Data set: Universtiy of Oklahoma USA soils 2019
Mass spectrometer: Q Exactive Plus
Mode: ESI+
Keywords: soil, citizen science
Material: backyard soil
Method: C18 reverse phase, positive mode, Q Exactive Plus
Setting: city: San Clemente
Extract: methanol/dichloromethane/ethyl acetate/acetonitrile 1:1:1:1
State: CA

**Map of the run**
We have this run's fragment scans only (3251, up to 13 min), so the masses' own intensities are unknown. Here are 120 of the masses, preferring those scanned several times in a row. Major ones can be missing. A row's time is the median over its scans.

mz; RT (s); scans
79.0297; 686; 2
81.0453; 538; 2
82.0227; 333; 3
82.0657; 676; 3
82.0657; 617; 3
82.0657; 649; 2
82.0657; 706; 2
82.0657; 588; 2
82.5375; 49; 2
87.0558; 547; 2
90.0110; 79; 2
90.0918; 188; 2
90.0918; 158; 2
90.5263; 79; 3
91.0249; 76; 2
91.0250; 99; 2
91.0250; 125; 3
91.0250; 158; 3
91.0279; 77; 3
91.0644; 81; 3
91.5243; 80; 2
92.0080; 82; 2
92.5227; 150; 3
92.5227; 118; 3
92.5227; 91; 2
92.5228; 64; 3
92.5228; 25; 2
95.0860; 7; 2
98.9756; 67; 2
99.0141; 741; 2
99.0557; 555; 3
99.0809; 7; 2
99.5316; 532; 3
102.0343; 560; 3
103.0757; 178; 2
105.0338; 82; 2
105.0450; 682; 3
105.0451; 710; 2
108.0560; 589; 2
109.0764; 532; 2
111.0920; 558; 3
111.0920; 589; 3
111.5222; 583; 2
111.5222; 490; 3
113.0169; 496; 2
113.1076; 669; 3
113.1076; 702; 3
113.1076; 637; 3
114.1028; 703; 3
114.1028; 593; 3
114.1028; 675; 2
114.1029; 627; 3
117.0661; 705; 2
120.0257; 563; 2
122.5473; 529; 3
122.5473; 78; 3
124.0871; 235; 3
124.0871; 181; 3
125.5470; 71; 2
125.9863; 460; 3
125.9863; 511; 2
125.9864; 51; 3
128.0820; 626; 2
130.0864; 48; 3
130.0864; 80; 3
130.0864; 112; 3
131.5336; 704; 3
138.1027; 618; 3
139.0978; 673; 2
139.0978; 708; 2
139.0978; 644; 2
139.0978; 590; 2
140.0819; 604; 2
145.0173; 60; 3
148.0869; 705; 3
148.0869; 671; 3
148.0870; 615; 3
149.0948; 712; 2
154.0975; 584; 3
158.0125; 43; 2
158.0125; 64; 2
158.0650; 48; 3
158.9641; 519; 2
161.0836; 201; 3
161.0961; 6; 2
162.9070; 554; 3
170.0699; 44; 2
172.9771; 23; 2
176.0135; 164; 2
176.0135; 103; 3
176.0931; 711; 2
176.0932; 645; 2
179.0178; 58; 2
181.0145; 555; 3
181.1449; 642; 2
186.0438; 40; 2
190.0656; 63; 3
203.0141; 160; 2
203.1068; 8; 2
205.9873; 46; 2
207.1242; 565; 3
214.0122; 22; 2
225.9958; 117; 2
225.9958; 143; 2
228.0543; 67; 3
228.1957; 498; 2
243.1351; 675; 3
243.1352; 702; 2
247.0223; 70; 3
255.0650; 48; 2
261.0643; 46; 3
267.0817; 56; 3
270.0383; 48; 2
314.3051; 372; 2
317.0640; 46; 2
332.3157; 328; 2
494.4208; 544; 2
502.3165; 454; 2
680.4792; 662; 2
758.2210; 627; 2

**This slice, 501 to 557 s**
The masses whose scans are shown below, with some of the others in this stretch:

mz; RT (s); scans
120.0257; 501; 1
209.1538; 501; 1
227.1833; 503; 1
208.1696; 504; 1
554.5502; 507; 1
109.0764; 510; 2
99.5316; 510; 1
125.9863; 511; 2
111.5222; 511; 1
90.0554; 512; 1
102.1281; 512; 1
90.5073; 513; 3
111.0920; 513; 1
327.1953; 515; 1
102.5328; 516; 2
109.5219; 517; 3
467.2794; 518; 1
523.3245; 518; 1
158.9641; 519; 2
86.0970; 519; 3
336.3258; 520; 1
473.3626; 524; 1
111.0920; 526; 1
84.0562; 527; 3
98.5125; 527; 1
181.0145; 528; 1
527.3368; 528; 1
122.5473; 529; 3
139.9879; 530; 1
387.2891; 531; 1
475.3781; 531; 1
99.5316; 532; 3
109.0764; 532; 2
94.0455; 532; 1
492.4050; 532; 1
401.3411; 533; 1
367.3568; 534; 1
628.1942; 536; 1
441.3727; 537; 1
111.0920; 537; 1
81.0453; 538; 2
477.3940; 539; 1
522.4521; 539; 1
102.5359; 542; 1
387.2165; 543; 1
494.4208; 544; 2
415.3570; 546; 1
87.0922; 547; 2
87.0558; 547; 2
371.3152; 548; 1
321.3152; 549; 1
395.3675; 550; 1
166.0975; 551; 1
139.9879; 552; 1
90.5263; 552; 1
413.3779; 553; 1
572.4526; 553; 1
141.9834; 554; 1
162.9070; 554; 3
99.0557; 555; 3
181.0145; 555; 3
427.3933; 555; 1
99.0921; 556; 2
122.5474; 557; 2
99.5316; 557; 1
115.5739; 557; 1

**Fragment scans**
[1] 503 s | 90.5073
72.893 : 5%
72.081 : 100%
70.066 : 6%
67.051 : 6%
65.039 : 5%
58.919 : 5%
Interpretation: No formula scored well. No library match.

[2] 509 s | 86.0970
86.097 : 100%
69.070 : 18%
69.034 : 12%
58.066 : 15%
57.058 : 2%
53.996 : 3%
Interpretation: Likely formula C5H11N ([M+H]+, ion C5H12N+).
Candidates for C5H11N [M+H]+, with the chance of each:
- Piperidine, C1CCNCC1 (0.40)
- 3-methylbutan-1-imine, CC(C)CC=N (0.10)
- 2-methylbutan-1-imine, CCC(C)C=N (0.04)
- other (0.46)
Fragment ions:
- 58.066 C3H8N+ (C2H4 lost)
- 69.070 C5H9+ (NH3 lost)
- 86.097 C5H12N+ (precursor)

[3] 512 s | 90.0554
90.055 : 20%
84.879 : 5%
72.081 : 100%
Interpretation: The ion is C3H8NO2+. This scan alone may not settle the call. Much of the strong signal is not assigned to this ion.

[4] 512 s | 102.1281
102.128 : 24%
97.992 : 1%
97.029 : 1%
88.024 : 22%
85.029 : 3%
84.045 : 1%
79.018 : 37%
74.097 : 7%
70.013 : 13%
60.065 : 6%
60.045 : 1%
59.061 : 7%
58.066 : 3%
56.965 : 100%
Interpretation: Ion formula probably C6H16N+. This scan alone may not settle the call. Much of the strong signal is not assigned to this ion.

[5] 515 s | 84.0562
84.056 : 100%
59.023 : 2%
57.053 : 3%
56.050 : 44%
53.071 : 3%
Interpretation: Likely formula C3H5N3 ([M+H]+, ion C3H6N3+).

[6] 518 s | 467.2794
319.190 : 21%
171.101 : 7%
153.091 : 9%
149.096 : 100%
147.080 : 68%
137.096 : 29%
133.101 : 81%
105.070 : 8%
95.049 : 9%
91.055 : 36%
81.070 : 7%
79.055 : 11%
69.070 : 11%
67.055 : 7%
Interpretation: The ion is C29H39O5+.
Fragment ions:
- 67.055 C5H7+
- 69.070 C5H9+
- 79.055 C6H7+
- 81.070 C6H9+
- 91.055 C7H7+
- 95.049 C6H7O+
- 105.070 C8H9+
- 133.101 C10H13+
- 137.096 C9H13O+
- 147.080 C10H11O+
- 149.096 C10H13O+
- 153.091 C9H13O2+
- 171.101 C9H15O3+
- 319.190 C19H27O4+ (C10H12O lost)

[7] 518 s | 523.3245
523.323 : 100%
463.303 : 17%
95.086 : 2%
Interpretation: Ion formula probably C27H48NaO8+. This scan alone may not settle the call.
Candidates for C27H48O8 [M+Na]+, with the chance of each:
- 2,3-diacetyloxypropyl 12-acetyloxyoctadecanoate, CCCCCCC(CCCCCCCCCCC(=O)OCC(COC(C)=O)OC(C)=O)OC(C)=O (0.27)
- other (0.73)
Fragment ions:
- 95.086 C7H11+
- 463.303 C25H44NaO6+ (C2H4O2 lost)
- 523.323 C27H48NaO8+ (precursor)

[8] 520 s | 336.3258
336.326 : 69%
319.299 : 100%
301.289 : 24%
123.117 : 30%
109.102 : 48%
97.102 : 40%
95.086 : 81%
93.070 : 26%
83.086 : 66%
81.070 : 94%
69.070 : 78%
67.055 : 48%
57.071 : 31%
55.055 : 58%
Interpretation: The ion is C22H42NO+.
Fragment ions:
- 55.055 C4H7+
- 57.071 C4H9+
- 67.055 C5H7+
- 69.070 C5H9+
- 81.070 C6H9+
- 83.086 C6H11+
- 93.070 C7H9+
- 95.086 C7H11+
- 97.102 C7H13+
- 109.102 C8H13+
- 123.117 C9H15+
- 301.289 C22H37+ (H2O + NH3 lost)
- 336.326 C22H42NO+ (precursor)

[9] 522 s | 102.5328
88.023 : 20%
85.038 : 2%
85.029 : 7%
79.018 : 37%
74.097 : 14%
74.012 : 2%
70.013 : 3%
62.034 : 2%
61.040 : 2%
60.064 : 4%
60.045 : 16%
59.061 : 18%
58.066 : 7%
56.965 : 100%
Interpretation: No formula scored well. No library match.

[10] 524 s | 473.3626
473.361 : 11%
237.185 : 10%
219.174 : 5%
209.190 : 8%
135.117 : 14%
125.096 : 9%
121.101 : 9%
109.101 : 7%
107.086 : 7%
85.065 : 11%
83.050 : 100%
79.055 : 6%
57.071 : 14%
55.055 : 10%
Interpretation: The ion is C30H49O4+. Likely class: Prenol lipids.
Fragment ions:
- 55.055 C4H7+
- 57.071 C4H9+
- 79.055 C6H7+
- 83.050 C5H7O+
- 85.065 C5H9O+
- 107.086 C8H11+
- 109.101 C8H13+
- 121.101 C9H13+
- 125.096 C8H13O+
- 135.117 C10H15+
- 209.190 C14H25O+
- 219.174 C15H23O+
- 237.185 C15H25O2+
- 473.361 C30H49O4+ (precursor)

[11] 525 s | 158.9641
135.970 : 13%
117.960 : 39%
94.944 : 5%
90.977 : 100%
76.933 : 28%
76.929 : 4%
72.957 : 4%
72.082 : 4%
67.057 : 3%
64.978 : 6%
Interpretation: Likely salt cluster ion.

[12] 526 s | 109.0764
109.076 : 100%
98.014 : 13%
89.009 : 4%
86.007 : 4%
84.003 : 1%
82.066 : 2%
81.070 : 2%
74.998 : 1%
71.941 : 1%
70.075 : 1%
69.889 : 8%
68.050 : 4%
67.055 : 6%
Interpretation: Likely formula C6H8N2 ([M+H]+, ion C6H9N2+).

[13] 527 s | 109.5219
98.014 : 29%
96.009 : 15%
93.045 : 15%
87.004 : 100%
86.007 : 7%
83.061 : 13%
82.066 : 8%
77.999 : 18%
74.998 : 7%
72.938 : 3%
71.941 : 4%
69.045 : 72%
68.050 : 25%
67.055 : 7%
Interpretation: No formula scored well. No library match.

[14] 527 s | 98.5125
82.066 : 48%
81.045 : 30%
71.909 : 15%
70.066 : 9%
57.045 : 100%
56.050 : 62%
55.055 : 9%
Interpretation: No formula scored well. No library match.

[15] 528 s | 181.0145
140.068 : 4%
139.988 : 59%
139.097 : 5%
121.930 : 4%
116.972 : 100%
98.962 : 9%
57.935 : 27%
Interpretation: Likely inorganic or metal-containing ion.

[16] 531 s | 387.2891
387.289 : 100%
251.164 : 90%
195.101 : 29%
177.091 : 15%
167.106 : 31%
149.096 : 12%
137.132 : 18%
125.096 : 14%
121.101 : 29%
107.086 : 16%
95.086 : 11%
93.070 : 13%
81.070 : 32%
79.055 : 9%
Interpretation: The ion is C25H39O3+.
Fragment ions:
- 79.055 C6H7+
- 81.070 C6H9+
- 93.070 C7H9+
- 95.086 C7H11+
- 107.086 C8H11+
- 121.101 C9H13+
- 125.096 C8H13O+
- 137.132 C10H17+
- 149.096 C10H13O+
- 167.106 C10H15O2+
- 177.091 C11H13O2+
- 195.101 C11H15O3+ (C14H24 lost)
- 251.164 C15H23O3+ (C10H16 lost)
- 387.289 C25H39O3+ (precursor)

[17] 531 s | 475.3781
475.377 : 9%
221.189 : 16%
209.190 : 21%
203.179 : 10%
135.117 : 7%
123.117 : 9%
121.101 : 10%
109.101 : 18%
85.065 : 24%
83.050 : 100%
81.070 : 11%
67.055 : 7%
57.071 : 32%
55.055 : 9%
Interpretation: Ion formula probably C30H51O4+. Another ion of the same compound would help confirm this.
Fragment ions:
- 55.055 C4H7+
- 57.071 C4H9+
- 67.055 C5H7+
- 81.070 C6H9+
- 83.050 C5H7O+
- 85.065 C5H9O+
- 109.101 C8H13+
- 121.101 C9H13+
- 123.117 C9H15+
- 135.117 C10H15+
- 203.179 C15H23+
- 209.190 C14H25O+
- 475.377 C30H51O4+ (precursor)

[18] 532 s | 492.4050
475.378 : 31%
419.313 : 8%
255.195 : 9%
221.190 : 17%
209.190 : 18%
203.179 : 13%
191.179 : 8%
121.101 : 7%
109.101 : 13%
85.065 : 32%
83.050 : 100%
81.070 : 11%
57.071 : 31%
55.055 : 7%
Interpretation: Ion formula probably C30H54NO4+.
Fragment ions:
- 55.055 C4H7+
- 57.071 C4H9+
- 81.070 C6H9+
- 83.050 C5H7O+
- 85.065 C5H9O+
- 109.101 C8H13+
- 121.101 C9H13+
- 191.179 C14H23+
- 203.179 C15H23+
- 209.190 C14H25O+
- 221.190 C15H25O+
- 255.195 C15H27O3+
- 475.378 C30H51O4+ (NH3 lost)

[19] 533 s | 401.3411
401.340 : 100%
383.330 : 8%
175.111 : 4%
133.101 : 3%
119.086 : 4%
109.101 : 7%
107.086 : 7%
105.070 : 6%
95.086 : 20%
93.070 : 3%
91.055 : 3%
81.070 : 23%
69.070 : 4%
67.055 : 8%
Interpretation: The ion is C27H45O2+. Likely class: Steroids and steroid derivatives.
Fragment ions:
- 67.055 C5H7+
- 69.070 C5H9+
- 81.070 C6H9+
- 91.055 C7H7+
- 93.070 C7H9+
- 95.086 C7H11+
- 105.070 C8H9+
- 107.086 C8H11+
- 109.101 C8H13+
- 119.086 C9H11+
- 133.101 C10H13+
- 175.111 C12H15O+
- 383.330 C27H43O+ (H2O lost)
- 401.340 C27H45O2+ (precursor)

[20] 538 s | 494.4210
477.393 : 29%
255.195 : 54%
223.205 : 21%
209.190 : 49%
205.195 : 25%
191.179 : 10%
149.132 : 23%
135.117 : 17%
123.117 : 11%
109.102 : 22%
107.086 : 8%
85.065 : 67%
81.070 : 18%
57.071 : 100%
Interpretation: The ion is C30H56NO4+.
Fragment ions:
- 57.071 C4H9+
- 81.070 C6H9+
- 85.065 C5H9O+
- 107.086 C8H11+
- 109.102 C8H13+
- 123.117 C9H15+
- 135.117 C10H15+
- 149.132 C11H17+
- 191.179 C14H23+
- 205.195 C15H25+
- 209.190 C14H25O+
- 223.205 C15H27O+
- 255.195 C15H27O3+

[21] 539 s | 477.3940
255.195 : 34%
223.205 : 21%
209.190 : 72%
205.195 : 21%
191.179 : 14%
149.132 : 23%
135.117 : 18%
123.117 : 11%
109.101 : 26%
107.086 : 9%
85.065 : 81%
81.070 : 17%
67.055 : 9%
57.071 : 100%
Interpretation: The ion is C30H53O4+. Likely class: Prenol lipids.
Fragment ions:
- 57.071 C4H9+
- 67.055 C5H7+
- 81.070 C6H9+
- 85.065 C5H9O+
- 107.086 C8H11+
- 109.101 C8H13+
- 123.117 C9H15+
- 135.117 C10H15+
- 149.132 C11H17+
- 191.179 C14H23+
- 205.195 C15H25+
- 209.190 C14H25O+
- 223.205 C15H27O+
- 255.195 C15H27O3+

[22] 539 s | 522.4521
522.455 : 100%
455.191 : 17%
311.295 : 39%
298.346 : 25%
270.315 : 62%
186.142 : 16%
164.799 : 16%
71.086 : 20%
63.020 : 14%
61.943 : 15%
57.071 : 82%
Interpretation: Ion formula probably C32H60NO4+.
Fragment ions:
- 57.071 C4H9+
- 71.086 C5H11+
- 298.346 C20H44N+
- 311.295 C20H39O2+
- 522.455 C32H60NO4+ (precursor)

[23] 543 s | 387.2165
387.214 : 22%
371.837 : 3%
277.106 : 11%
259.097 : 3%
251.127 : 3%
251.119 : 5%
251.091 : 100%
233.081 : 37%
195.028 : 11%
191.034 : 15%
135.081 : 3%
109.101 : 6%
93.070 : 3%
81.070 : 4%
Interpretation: Likely formula C23H30O5 ([M+H]+, ion C23H31O5+). Likely class: Benzopyrans.
Candidates for C23H30O5 [M+H]+, with the chance of each:
- CC(C)CC(=O)c1c(O)c(C=O)c(O)c2c1OC1(C)C(C2)CC2(C(C)C)CC21 (0.06)
- euglobal IIC, CC(C)CC(=O)c1c(O)c(C=O)c2c(c1O)CC1CC(C(C)C)C=CC1(C)O2 (0.05)
- euglobal T1, CC(C)CC(=O)c1c(O)c(C=O)c(O)c2c1OC1(C)C=CC(C(C)C)CC1C2 (0.04)
- Euglobal Ib, CC(C)CC1CC2(CCC3(C(C)C)CC23)Oc2c(C=O)c(O)c(C=O)c(O)c21 (0.04)
- Euglobal G3, CC(C)CC(=O)c1c(O)c(C=O)c2c(c1O)CCC1(CCC3CC1C3(C)C)O2 (0.03)
- other (0.78)
Fragment ions:
- 81.070 C6H9+
- 109.101 C8H13+
- 191.034 C10H7O4+ (C13H24O lost)
- 195.028 C9H7O5+ (C14H24 lost)
- 233.081 C13H13O4+ (C10H18O lost)
- 251.091 C13H15O5+ (C10H16 lost)
- 387.214 C23H31O5+ (precursor)

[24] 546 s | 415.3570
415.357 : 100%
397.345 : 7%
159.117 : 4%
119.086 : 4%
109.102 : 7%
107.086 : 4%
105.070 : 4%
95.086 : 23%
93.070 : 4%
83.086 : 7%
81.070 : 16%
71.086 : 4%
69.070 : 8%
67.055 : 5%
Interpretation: Likely formula C28H46O2 ([M+H]+, ion C28H47O2+). Likely class: Steroids and steroid derivatives.
Candidates for C28H46O2 [M+H]+, with the chance of each:
- 7-Ketocampesterol, CC(C)C(C)CCC(C)C1CCC2C3C(=O)C=C4CC(O)CCC4(C)C3CCC12C (0.12)
- CC(C)C(C)CCC(C)C1CCC2C3C(C=O)=C4CC(O)CCC4(C)C3CCC12C (0.10)
- 5a-Campestan-3,6-dion, CC(C)C(C)CCC(C)C1CCC2C3CC(=O)C4CC(=O)CCC4(C)C3CCC12C (0.04)
- CCC(CCCC1CCC2C3C(=O)C=C4CC(O)CCC4(C)C3CCC12C)C(C)C (0.04)
- CC(CCCC(C)(C)C)C1CCC2C3C(=O)C=C4CC(O)CCC4(C)C3CCC12C (0.03)
- other (0.67)
Fragment ions:
- 67.055 C5H7+
- 69.070 C5H9+
- 71.086 C5H11+
- 81.070 C6H9+
- 83.086 C6H11+
- 93.070 C7H9+
- 95.086 C7H11+
- 105.070 C8H9+
- 107.086 C8H11+
- 109.102 C8H13+
- 119.086 C9H11+
- 159.117 C12H15+
- 415.357 C28H47O2+ (precursor)

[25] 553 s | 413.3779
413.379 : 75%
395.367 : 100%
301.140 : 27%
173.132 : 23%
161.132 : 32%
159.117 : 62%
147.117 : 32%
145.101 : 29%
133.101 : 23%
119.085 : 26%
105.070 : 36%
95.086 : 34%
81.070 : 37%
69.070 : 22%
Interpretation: The ion is C29H49O+. Likely class: Steroids and steroid derivatives.
Fragment ions:
- 69.070 C5H9+
- 81.070 C6H9+
- 95.086 C7H11+
- 105.070 C8H9+
- 119.085 C9H11+
- 133.101 C10H13+
- 145.101 C11H13+
- 147.117 C11H15+
- 159.117 C12H15+
- 161.132 C12H17+
- 173.132 C13H17+
- 395.367 C29H47+ (H2O lost)
- 413.379 C29H49O+ (precursor)

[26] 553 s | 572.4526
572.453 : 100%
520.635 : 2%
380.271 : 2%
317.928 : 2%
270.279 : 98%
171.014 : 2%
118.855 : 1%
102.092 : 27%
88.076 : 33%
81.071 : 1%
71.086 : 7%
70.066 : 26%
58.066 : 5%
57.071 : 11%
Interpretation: Level 4: C32H62NO7+.
Fragment ions:
- 57.071 C4H9+
- 58.066 C3H8N+
- 70.066 C4H8N+
- 71.086 C5H11+
- 88.076 C4H10NO+
- 102.092 C5H12NO+
- 270.279 C17H36NO+
- 572.453 C32H62NO7+ (precursor)

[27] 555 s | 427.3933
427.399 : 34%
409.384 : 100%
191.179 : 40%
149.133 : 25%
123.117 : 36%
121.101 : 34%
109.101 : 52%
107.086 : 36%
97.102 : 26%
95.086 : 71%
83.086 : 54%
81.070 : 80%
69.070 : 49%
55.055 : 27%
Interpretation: Likely formula C30H50O ([M+H]+, ion C30H51O+).
Fragment ions:
- 55.055 C4H7+
- 69.070 C5H9+
- 81.070 C6H9+
- 83.086 C6H11+
- 95.086 C7H11+
- 97.102 C7H13+
- 107.086 C8H11+
- 109.101 C8H13+
- 121.101 C9H13+
- 123.117 C9H15+
- 149.133 C11H17+
- 191.179 C14H23+
- 409.384 C30H49+ (H2O lost)

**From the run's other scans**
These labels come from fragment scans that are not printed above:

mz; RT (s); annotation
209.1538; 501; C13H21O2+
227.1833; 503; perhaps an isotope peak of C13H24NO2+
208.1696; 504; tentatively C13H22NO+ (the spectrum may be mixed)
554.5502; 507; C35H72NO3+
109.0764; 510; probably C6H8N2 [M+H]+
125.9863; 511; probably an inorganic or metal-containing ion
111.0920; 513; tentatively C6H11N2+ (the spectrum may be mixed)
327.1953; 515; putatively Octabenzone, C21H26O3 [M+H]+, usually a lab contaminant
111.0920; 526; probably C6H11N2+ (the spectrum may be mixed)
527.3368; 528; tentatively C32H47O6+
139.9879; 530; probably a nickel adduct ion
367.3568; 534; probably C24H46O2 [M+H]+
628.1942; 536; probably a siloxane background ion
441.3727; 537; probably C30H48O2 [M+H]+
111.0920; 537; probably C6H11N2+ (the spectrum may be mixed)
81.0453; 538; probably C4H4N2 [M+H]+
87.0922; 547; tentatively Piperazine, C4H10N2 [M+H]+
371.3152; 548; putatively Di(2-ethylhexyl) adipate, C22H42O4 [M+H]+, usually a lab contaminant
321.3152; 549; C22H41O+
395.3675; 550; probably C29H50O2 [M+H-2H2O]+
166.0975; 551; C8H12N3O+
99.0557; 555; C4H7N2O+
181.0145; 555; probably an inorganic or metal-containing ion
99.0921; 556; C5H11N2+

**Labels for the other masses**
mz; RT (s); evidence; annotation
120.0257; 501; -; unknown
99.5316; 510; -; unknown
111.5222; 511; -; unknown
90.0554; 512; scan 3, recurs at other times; probably C3H8NO2+ (the spectrum may be mixed) (perhaps background, or a peak's tail)
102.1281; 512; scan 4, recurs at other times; tentatively C6H16N+ (the spectrum may be mixed) (perhaps background, or a peak's tail)
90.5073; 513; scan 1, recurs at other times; unknown (perhaps background, or a peak's tail)
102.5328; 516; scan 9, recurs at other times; unknown (perhaps background, or a peak's tail)
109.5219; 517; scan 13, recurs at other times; unknown (perhaps background, or a peak's tail)
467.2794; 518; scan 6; C29H39O5+
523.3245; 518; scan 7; tentatively C27H48NaO8+
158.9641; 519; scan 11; probably a salt cluster ion
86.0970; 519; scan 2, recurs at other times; probably C5H11N [M+H]+ (perhaps background, or a peak's tail)
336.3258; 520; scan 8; C22H42NO+
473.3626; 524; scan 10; C30H49O4+
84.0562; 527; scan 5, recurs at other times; probably C3H5N3 [M+H]+ (perhaps background, or a peak's tail)
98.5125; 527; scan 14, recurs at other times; unknown (perhaps background, or a peak's tail)
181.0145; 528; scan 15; probably an inorganic or metal-containing ion
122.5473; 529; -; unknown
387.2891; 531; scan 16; C25H39O3+
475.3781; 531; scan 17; tentatively C30H51O4+
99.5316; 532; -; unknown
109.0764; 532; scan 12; probably C6H8N2 [M+H]+
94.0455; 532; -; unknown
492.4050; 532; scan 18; tentatively C30H54NO4+
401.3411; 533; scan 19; C27H45O2+
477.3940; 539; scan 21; C30H53O4+
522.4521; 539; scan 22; tentatively C32H60NO4+
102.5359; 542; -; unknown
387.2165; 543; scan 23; probably C23H30O5 [M+H]+
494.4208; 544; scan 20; C30H56NO4+
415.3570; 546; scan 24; probably C28H46O2 [M+H]+
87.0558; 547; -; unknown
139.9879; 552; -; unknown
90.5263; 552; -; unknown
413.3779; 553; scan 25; C29H49O+
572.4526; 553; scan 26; C32H62NO7+
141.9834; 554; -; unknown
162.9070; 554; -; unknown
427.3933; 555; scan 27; probably C30H50O [M+H]+
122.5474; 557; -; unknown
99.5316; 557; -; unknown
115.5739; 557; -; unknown